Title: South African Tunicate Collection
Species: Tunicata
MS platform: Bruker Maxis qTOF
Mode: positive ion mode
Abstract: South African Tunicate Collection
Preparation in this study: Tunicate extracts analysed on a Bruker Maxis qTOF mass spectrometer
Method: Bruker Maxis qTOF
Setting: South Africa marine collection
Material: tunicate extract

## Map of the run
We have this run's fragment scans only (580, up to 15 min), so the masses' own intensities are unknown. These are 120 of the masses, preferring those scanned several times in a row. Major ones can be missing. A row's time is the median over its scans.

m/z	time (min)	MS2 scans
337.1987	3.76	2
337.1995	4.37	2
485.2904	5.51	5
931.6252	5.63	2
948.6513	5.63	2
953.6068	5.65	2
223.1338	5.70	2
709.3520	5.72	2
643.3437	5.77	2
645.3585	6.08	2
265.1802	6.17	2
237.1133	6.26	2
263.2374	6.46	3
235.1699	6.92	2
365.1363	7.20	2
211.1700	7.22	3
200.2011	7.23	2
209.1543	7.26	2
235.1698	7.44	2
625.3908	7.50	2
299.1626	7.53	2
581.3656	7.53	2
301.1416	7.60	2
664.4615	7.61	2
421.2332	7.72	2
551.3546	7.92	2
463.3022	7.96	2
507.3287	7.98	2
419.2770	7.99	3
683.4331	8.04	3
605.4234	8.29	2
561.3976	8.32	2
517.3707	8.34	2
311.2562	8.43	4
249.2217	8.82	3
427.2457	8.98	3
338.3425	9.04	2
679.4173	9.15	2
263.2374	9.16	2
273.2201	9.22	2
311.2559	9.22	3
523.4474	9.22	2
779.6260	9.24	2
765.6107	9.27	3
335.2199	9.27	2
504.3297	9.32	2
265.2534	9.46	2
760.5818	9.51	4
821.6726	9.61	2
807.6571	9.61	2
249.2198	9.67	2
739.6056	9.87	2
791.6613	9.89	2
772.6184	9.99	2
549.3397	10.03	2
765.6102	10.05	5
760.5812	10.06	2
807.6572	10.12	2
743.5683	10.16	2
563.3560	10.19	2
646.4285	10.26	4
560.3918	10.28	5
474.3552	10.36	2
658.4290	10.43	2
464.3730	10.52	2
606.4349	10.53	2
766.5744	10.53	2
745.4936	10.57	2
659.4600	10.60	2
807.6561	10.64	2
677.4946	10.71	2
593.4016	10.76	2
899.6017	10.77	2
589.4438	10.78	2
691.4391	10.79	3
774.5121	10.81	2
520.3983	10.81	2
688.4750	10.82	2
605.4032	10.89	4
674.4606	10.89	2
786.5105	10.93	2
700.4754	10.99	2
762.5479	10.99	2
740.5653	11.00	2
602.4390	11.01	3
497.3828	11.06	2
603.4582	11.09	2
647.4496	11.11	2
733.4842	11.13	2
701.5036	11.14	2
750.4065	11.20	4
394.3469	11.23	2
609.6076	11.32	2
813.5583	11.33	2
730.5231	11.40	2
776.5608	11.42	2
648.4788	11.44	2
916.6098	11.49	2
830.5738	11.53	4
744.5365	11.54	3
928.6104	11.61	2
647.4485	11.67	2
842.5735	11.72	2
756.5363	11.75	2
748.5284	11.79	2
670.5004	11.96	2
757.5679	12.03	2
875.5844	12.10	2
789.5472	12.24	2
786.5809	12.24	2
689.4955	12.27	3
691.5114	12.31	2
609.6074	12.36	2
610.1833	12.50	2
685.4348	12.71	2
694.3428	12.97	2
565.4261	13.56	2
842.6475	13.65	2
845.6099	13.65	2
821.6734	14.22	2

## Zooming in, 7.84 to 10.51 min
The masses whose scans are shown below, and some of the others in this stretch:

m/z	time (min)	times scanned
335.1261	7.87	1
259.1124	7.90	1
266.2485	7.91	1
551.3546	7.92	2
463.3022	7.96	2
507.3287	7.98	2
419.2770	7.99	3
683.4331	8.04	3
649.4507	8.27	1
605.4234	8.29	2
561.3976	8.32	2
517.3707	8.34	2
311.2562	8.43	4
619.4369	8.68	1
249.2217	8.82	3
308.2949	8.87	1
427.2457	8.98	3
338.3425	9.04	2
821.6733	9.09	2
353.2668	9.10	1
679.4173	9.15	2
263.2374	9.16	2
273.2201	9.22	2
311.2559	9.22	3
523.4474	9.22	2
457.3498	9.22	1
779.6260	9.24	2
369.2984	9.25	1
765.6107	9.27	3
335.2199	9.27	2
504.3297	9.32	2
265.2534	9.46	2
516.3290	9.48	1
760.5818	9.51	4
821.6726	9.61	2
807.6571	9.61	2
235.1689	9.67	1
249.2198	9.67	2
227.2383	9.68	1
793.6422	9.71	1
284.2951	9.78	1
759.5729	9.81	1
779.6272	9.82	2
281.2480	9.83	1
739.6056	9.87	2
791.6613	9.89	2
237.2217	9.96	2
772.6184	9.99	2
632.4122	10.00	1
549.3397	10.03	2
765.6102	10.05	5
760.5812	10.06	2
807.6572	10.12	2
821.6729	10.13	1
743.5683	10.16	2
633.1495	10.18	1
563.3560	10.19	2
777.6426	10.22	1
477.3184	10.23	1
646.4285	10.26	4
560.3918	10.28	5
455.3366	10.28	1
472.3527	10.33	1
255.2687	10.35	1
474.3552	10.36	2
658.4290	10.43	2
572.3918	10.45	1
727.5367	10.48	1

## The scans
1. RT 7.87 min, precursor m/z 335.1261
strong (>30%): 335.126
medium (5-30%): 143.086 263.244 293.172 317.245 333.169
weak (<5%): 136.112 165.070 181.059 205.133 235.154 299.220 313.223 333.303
By mass alone: 143.086 C11H11+, 136.112 C9H14N+.

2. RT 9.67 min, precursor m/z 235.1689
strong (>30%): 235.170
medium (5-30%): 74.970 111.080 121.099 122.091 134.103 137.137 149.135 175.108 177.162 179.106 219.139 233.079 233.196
C15H23O2+; most likely C15H22O2 as [M+H]+. No structure assigned.

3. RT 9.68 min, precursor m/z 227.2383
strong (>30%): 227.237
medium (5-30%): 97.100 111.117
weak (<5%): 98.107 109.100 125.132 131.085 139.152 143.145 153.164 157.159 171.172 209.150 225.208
Tentative composition C15H31O+. A better scan would help confirm this. (p = 0.87).
Annotated peaks:
m/z 97.100 C7H13+ loss of C8H18O
m/z 111.117 C8H15+ loss of C7H16O
m/z 125.132 C9H17+ loss of C6H14O
m/z 153.164 C11H21+ loss of C4H10O
m/z 157.159 C10H21O+ loss of C5H10
m/z 227.237 C15H31O+ (precursor)

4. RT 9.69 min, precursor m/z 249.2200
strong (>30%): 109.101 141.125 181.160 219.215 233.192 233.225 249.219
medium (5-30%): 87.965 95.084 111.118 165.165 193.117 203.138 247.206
Ion formula C15H30NaO+; adduct and structure open. This ion alone may not settle the call.

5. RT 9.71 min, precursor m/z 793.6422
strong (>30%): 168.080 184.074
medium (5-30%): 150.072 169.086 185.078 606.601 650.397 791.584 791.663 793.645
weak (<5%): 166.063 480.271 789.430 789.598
Tentative composition C43H90N2O8P+. (p = 0.65).
Annotated peaks:
m/z 168.080 C5H15NO3P+
m/z 169.086 C9H13O3+
m/z 184.074 C5H15NO4P+
m/z 793.645 C43H90N2O8P+ (precursor)

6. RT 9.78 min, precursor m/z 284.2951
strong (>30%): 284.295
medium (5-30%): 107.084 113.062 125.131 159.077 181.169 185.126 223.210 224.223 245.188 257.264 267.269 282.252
Ion formula C18H38NO+; adduct and structure open.

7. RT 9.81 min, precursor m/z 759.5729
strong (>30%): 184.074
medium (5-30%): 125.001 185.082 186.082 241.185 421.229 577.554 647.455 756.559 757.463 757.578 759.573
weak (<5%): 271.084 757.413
Tentatively the lipid PC 34:2 (C42H80NO8P, [M+H]+). What was isolated is the M+1 isotope of that ion. (p = 0.65)

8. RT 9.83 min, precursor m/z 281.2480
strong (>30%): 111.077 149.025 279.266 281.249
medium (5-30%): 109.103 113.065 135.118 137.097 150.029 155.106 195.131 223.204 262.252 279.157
Tentative composition C18H33O2+. The call may need more than this one scan. Much of the strong signal is not assigned to this ion.

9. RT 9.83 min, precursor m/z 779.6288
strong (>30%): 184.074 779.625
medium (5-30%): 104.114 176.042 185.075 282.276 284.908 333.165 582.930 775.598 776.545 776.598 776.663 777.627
Tentative composition C42H88N2O8P+. (p = 0.58).
Annotated peaks:
m/z 184.074 C5H15NO4P+
m/z 779.625 C42H88N2O8P+ (precursor)

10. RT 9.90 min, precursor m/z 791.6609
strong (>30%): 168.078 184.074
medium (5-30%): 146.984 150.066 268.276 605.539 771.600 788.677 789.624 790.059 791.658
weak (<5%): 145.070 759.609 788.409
Tentative composition C44H92N2O7P+. A better scan would help confirm this. (p = 0.70).
Annotated peaks:
m/z 146.984 C4H4O4P+
m/z 168.078 C5H15NO3P+
m/z 184.074 C5H15NO4P+
m/z 791.658 C44H92N2O7P+ (precursor)

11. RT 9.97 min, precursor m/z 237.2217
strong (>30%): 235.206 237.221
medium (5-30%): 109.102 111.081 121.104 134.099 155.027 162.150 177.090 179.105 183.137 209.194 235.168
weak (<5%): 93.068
C16H29O+; most likely C16H28O as [M+H]+. No structure assigned.

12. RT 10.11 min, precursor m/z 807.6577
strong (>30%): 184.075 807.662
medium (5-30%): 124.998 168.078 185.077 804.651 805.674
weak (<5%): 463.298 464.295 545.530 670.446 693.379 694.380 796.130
Ion formula C44H92N2O8P+; adduct and structure open. (p = 0.96). Likely class: Glycerophospholipids. A better scan would help confirm this.
Annotated peaks:
m/z 124.998 C4HN2O3+
m/z 168.078 C5H15NO3P+
m/z 807.662 C44H92N2O8P+ (precursor)

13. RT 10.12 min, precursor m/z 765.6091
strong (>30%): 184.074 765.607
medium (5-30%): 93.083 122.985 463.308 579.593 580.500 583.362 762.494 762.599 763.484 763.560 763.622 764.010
Probably PC 33:0, C41H82NO8P, as [M+NH4]+. (p = 0.75).
Annotated peaks:
m/z 122.985 C2H4O4P+
m/z 184.074 C5H15NO4P+
m/z 765.607 C41H86N2O8P+ (precursor)

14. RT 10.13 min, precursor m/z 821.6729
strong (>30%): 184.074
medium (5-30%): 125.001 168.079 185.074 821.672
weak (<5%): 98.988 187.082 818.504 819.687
C45H94N2O8P+; most likely C45H93N2O8P as [M+H]+. No structure assigned. (p = 0.80). Likely class: Glycerophospholipids.
Annotated peaks:
m/z 125.001 C2H6O4P+
m/z 168.079 C5H15NO3P+
m/z 184.074 C5H15NO4P+
m/z 821.672 C45H94N2O8P+ (precursor)

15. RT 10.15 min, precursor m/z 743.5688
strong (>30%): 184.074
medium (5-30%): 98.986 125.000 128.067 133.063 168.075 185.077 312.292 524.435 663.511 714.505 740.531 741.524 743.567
Tentatively the lipid SM 36:3;O3 (C41H79N2O7P, [M+H]+). (p = 0.53).
Annotated peaks:
m/z 125.000 C2H6O4P+
m/z 184.074 C5H15NO4P+
m/z 312.292 C19H38NO2+
m/z 743.567 C41H80N2O7P+ (precursor)

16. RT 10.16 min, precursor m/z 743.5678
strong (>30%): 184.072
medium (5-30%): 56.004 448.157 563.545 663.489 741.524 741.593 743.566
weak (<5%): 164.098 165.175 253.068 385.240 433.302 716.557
Probably SM 36:3;O3, C41H79N2O7P, as [M+H]+. (p = 0.75).
Annotated peaks:
m/z 184.072 C5H15NO4P+
m/z 663.489 C38H68N2O5P+
m/z 716.557 C40H79NO7P+ loss of HCN
m/z 743.566 C41H80N2O7P+ (precursor)

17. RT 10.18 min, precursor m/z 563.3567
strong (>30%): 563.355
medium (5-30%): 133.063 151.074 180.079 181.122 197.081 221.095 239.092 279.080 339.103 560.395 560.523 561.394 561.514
Tentative composition C30H52NaO8+. A better scan would help confirm this.

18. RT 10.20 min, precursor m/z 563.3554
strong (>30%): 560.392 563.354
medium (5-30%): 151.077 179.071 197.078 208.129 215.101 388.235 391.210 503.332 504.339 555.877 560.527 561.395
Tentative composition C30H52NaO8+. A better scan would help confirm this.

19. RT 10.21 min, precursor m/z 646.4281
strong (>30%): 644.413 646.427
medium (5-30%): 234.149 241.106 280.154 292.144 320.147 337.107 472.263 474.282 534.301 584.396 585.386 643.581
Tentative composition C35H61NNaO8+. A better scan would help confirm this.

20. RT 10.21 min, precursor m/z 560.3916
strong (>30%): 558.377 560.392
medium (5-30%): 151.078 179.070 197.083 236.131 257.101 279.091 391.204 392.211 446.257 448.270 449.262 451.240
Tentative composition C31H55NNaO6+. A better scan would help confirm this.

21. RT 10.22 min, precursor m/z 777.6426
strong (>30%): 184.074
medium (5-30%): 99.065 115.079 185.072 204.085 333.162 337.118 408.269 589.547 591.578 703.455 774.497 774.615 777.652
Tentative composition C43H90N2O7P+. A better scan would help confirm this. (p = 0.51).
Annotated peaks:
m/z 184.074 C5H15NO4P+
m/z 589.547 C34H74N2O3P+ loss of C9H16O4
m/z 777.652 C43H90N2O7P+ (precursor)

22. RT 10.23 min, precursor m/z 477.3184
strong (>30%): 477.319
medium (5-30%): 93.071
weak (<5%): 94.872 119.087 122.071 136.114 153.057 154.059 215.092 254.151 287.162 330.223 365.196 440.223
C26H46NaO6+; most likely C26H46O6 as [M+Na]+. No structure assigned. A better scan would help confirm this. (p = 0.79).
Annotated peaks:
m/z 93.071 C7H9+
m/z 215.092 C10H15O5+
m/z 287.162 C16H24NaO3+ loss of C10H22O3
m/z 365.196 C18H30NaO6+ loss of C8H16
m/z 477.319 C26H46NaO6+ (precursor)

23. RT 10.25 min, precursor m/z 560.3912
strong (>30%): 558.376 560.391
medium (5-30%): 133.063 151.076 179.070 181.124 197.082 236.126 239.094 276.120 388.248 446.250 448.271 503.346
C31H55NNaO6+; most likely C31H55NO6 as [M+Na]+. No structure assigned. A better scan would help confirm this. (p = 0.74).
Annotated peaks:
m/z 133.063 C7H10NaO+
m/z 151.076 C9H11O2+
m/z 179.070 C10H11O3+
m/z 181.124 C11H17O2+
m/z 197.082 C10H13O4+
m/z 236.126 C11H19NNaO3+
m/z 276.120 C13H19NNaO4+
m/z 388.248 C21H35NNaO4+ loss of C10H20O2
m/z 446.250 C23H37NNaO6+ loss of C8H18
m/z 448.271 C23H39NNaO6+ loss of C8H16
m/z 560.391 C31H55NNaO6+ (precursor)

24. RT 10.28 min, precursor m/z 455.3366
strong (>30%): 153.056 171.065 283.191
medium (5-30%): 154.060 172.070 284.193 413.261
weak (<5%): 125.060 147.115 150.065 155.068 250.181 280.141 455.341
Appears at about the same time as scan 22, and together they fit one molecule, C26H46O6, as [M+Na]+ there and [M+H]+ here. That would make the ion C26H47O6+.
Annotated peaks:
m/z 125.060 C7H9O2+
m/z 153.056 C8H9O3+
m/z 171.065 C8H11O4+
m/z 283.191 C16H27O4+ loss of C10H20O2
m/z 455.341 C26H47O6+ (precursor)

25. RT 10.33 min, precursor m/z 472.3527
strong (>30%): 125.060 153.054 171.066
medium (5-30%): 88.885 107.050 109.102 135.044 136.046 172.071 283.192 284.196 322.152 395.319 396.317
By mass alone: 109.102 C8H13+, 107.050 C7H7O+.

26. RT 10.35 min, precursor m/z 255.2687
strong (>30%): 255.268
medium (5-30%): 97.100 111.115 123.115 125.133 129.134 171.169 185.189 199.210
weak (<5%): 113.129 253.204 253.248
Tentative composition C17H35O+. A better scan would help confirm this.

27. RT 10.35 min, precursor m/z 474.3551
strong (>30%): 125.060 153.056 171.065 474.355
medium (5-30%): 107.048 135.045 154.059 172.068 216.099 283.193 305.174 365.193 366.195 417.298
Tentative composition C29H48NO4+. A better scan would help confirm this. (p = 0.61).
Annotated peaks:
m/z 125.060 C7H9O2+
m/z 135.045 C8H7O2+
m/z 153.056 C8H9O3+
m/z 171.065 C8H11O4+
m/z 283.193 C16H27O4+ loss of C13H21N
m/z 305.174 C18H25O4+ loss of C11H23N
m/z 417.298 C26H41O4+ loss of C3H7N
m/z 474.355 C29H48NO4+ (precursor)

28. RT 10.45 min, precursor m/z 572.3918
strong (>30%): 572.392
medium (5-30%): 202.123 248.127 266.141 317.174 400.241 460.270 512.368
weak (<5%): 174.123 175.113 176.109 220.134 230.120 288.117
By mass alone: 174.123 C7H16N3O2+.

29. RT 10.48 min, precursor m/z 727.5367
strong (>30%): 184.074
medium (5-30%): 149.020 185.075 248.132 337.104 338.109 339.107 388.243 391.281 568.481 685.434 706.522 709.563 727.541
Tentatively the lipid SM 35:4;O3 (C40H75N2O7P, [M+H]+). (p = 0.58).
Annotated peaks:
m/z 184.074 C5H15NO4P+
m/z 727.541 C40H76N2O7P+ (precursor)

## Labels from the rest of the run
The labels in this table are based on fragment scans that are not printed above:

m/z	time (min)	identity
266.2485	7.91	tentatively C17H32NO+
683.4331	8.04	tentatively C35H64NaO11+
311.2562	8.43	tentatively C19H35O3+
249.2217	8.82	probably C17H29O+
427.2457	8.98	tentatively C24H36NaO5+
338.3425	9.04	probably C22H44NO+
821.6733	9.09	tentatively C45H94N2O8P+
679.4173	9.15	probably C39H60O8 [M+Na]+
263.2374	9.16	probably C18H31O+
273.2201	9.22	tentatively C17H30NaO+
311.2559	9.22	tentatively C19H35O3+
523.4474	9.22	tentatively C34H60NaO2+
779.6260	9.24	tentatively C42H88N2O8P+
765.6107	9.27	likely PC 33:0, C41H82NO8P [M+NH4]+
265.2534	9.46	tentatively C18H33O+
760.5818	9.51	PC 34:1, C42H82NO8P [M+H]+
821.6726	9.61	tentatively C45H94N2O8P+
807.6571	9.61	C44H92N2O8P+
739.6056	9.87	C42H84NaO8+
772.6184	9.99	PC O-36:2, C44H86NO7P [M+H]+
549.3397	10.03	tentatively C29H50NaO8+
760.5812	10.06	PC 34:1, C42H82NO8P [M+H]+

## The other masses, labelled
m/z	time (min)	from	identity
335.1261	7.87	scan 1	unassigned
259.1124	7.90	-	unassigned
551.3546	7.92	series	likely an ethoxylated polymer, in a series with steps of C2H4O
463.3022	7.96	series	likely an ethoxylated polymer, in a series with steps of C2H4O
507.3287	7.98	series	likely an ethoxylated polymer, in a series with steps of C2H4O
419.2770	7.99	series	likely an ethoxylated polymer, in a series with steps of C2H4O
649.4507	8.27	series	likely an ethoxylated polymer, in a series with steps of C2H4O
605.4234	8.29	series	likely an ethoxylated polymer, in a series with steps of C2H4O
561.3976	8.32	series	likely an ethoxylated polymer, in a series with steps of C2H4O
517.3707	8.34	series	likely an ethoxylated polymer, in a series with steps of C2H4O
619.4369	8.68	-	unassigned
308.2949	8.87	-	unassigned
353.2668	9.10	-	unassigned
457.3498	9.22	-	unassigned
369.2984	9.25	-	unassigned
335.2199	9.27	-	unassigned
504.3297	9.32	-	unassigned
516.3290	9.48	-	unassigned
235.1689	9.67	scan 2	probably C15H22O2 [M+H]+
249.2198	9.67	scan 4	probably C15H30NaO+
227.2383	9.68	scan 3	tentatively C15H31O+
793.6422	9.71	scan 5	tentatively C43H90N2O8P+
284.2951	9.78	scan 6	probably C18H38NO+
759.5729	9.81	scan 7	perhaps an isotope peak of C42H81NO8P+
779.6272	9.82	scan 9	tentatively C42H88N2O8P+
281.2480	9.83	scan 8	tentatively C18H33O2+ (the spectrum may be mixed)
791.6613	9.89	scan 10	tentatively C44H92N2O7P+
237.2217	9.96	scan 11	probably C16H28O [M+H]+
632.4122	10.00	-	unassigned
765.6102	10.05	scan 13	likely PC 33:0, C41H82NO8P [M+NH4]+
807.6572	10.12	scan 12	probably C44H92N2O8P+
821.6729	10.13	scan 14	probably C45H93N2O8P [M+H]+
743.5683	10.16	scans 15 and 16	likely SM 36:3;O3, C41H79N2O7P [M+H]+
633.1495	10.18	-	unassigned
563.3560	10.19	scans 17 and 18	tentatively C30H52NaO8+
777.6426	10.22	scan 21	tentatively C43H90N2O7P+
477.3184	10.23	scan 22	probably C26H46O6 [M+Na]+
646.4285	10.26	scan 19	tentatively C35H61NNaO8+
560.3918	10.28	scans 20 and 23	probably C31H55NO6 [M+Na]+
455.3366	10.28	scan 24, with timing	probably [M+H]+ of the molecule that gives 477.3184 (C26H46O6)
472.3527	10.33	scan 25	unassigned
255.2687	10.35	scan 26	tentatively C17H35O+
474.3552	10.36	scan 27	tentatively C29H48NO4+
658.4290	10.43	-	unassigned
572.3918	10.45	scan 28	unassigned
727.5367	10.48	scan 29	tentatively SM 35:4;O3, C40H75N2O7P [M+H]+

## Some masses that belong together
- At 10.23 min, 2 masses probably come from one molecule, C26H46O6: 477.3184 [M+Na]+ and 455.3366 [M+H]+.